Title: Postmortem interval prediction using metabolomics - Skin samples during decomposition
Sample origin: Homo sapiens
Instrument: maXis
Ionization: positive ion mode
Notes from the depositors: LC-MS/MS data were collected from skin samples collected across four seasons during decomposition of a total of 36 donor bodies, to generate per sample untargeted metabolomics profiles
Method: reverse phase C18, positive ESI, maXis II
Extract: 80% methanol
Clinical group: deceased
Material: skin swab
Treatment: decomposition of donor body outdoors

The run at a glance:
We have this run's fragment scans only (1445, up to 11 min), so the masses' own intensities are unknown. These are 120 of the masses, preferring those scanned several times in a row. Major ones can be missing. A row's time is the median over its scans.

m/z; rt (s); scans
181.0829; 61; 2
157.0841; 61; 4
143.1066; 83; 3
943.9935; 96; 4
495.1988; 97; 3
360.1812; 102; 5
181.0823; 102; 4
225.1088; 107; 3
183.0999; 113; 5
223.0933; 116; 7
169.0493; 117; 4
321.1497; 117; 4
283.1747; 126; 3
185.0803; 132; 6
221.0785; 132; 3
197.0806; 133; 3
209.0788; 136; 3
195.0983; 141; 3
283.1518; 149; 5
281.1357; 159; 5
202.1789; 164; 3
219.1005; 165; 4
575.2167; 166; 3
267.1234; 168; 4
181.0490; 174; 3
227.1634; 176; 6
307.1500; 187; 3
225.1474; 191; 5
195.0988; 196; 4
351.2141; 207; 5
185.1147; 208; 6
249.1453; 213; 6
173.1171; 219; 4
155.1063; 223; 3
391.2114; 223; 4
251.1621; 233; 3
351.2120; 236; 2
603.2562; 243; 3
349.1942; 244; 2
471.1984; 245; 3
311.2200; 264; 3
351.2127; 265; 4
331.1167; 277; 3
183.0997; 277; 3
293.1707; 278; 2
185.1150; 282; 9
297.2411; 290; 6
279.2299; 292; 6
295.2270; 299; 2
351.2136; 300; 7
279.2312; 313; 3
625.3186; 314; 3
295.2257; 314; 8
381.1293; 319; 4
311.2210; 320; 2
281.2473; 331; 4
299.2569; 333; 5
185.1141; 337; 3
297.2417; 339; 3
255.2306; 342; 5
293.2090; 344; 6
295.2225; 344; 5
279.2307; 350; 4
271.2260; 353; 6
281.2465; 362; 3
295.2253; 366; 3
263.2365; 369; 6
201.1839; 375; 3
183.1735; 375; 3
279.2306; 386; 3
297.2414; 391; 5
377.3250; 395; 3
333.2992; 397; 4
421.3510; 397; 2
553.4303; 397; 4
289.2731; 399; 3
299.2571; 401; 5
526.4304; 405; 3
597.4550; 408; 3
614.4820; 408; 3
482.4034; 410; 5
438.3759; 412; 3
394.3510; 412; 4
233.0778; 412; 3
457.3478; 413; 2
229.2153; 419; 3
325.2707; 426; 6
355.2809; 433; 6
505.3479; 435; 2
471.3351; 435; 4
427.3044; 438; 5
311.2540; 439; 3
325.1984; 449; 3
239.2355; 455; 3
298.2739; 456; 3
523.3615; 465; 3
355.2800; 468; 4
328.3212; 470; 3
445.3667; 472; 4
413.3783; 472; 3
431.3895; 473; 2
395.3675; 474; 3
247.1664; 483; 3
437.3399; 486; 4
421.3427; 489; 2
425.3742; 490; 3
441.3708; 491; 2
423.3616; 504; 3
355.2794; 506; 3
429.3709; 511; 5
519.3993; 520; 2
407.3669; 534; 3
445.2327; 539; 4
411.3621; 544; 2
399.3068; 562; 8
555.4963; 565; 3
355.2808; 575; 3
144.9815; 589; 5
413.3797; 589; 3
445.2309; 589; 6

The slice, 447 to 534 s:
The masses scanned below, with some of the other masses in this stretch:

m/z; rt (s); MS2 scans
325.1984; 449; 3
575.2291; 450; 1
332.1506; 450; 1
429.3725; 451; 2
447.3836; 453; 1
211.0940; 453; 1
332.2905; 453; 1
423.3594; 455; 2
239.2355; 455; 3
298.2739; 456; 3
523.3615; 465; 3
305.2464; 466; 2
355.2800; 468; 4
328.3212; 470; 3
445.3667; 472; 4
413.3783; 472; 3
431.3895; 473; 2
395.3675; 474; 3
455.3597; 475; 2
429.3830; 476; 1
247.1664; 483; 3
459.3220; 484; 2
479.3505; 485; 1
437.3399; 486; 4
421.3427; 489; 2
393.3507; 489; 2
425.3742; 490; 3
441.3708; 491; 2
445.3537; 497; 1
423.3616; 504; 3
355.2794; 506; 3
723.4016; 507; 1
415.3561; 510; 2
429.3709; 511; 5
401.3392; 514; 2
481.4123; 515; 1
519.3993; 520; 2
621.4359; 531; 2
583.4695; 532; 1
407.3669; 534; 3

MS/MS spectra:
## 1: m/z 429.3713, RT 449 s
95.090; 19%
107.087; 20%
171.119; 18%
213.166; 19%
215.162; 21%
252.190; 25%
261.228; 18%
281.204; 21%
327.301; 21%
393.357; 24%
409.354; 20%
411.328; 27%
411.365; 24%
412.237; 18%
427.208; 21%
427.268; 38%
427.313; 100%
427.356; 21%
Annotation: Ion formula probably C29H49O2+. Some main peaks are unassigned, so the spectrum may be mixed.

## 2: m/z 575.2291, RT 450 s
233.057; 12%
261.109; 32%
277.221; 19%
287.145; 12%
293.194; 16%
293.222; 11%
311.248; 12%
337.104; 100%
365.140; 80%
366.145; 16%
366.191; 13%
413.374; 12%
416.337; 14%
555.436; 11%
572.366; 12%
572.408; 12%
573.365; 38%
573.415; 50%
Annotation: Ion formula probably C31H36NaO9+. This scan alone may not settle the call.

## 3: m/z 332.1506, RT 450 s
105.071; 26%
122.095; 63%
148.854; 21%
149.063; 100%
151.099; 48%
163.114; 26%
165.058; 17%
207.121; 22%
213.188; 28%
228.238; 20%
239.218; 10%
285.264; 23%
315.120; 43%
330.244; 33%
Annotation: The ion is C18H22NO5+. This scan alone may not settle the call.

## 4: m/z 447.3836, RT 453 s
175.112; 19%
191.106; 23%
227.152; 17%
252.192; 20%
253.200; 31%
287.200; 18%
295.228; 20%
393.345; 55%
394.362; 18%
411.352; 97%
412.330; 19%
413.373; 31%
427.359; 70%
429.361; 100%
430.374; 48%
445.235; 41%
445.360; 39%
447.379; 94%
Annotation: Ion formula probably C29H51O3+. This scan alone may not settle the call. Some main peaks are unassigned, so the spectrum may be mixed.

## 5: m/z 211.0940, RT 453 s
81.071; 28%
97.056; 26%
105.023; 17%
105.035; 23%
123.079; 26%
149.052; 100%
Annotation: Ion formula probably C11H15O4+. This scan alone may not settle the call. Some main peaks are unassigned, so the spectrum may be mixed.

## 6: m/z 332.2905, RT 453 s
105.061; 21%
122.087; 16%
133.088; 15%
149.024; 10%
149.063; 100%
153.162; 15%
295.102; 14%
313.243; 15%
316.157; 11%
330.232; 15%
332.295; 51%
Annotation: The ion is C22H38NO+. This scan alone may not settle the call. Some main peaks are unassigned, so the spectrum may be mixed.

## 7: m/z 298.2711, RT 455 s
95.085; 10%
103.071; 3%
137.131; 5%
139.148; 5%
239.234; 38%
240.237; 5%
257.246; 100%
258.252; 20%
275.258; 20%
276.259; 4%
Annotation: Ion formula probably C18H36NO2+. This scan alone may not settle the call.
Annotated peaks: m/z 257.246 C16H33O2+; m/z 139.148 C10H19+; m/z 137.131 C10H17+; m/z 95.085 C7H11+

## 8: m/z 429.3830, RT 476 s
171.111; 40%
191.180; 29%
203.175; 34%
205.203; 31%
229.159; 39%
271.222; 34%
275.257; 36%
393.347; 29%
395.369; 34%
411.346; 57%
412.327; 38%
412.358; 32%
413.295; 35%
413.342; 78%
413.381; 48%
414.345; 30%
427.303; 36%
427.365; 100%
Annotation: Neutral losses: NH3 to 412.358. No confident formula. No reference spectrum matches.

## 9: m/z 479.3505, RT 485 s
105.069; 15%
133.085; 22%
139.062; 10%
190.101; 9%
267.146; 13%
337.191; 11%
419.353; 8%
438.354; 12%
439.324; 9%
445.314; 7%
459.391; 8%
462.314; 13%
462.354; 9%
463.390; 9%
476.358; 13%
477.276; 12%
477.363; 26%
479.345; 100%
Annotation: Ion formula probably C30H48NaO3+. This ion alone may not settle the call.

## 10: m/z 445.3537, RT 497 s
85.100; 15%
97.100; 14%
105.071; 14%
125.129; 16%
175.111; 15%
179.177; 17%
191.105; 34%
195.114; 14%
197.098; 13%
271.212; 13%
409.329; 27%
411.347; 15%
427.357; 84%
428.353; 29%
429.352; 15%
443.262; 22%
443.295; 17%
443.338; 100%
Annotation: Low-mass fragments fit 97.100 C7H13+, 85.100 C6H13+. No confident formula. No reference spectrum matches.

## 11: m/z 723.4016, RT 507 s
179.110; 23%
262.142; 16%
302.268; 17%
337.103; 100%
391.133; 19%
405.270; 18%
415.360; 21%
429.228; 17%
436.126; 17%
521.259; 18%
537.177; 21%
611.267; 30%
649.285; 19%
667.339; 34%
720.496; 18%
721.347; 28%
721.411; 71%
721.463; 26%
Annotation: Neutral losses: C4H8 to 667.339. No confident formula. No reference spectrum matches.

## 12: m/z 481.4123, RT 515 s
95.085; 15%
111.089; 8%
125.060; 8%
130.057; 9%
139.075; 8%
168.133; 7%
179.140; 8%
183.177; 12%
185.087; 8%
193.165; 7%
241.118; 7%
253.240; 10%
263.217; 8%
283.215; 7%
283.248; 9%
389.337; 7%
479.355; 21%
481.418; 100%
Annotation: No confident formula. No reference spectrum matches.

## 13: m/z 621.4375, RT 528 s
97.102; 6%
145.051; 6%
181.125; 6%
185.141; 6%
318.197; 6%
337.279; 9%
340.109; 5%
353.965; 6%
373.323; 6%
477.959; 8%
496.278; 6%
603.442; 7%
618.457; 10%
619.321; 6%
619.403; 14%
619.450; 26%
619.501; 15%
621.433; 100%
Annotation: Ion formula probably C34H62NaO8+. This ion alone may not settle the call.

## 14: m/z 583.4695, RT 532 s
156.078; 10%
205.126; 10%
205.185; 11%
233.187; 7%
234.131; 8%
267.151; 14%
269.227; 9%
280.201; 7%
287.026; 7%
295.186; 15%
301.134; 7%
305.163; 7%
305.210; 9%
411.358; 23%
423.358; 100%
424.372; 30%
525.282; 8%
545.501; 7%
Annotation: Ion formula probably C38H63O4+. This scan alone may not settle the call.
Annotated peaks: m/z 423.358 C30H47O+; m/z 411.358 C29H47O+; m/z 305.210 C19H29O3+; m/z 269.227 C20H29+

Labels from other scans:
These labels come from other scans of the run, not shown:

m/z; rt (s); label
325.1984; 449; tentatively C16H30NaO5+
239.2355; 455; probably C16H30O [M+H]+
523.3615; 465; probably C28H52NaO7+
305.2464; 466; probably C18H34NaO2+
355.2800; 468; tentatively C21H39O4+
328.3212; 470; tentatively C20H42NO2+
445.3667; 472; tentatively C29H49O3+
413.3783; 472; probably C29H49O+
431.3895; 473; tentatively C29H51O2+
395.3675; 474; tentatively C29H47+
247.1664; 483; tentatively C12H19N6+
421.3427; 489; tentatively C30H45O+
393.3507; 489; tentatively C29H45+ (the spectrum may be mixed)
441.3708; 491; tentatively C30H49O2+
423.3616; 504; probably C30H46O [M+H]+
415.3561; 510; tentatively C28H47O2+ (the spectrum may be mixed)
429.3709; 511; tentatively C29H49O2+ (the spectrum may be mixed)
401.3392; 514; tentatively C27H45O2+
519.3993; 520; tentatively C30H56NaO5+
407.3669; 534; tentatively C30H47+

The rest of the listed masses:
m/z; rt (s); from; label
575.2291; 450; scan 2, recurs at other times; tentatively C31H36NaO9+ (perhaps background, or a peak's tail)
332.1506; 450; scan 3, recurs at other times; probably C18H22NO5+ (perhaps background, or a peak's tail)
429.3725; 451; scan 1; tentatively C29H49O2+ (the spectrum may be mixed)
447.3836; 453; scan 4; tentatively C29H51O3+ (the spectrum may be mixed)
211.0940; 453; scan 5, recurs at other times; tentatively C11H15O4+ (the spectrum may be mixed) (perhaps background, or a peak's tail)
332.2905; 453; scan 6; probably C22H38NO+ (the spectrum may be mixed)
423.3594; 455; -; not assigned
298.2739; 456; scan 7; tentatively C18H36NO2+
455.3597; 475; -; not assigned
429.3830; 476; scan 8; not assigned
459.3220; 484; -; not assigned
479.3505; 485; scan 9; tentatively C30H48NaO3+
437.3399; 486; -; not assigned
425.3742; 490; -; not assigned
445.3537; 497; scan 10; not assigned
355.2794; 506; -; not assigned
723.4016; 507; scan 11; not assigned
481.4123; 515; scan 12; not assigned
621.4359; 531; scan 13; tentatively C34H62NaO8+
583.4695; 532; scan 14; tentatively C38H63O4+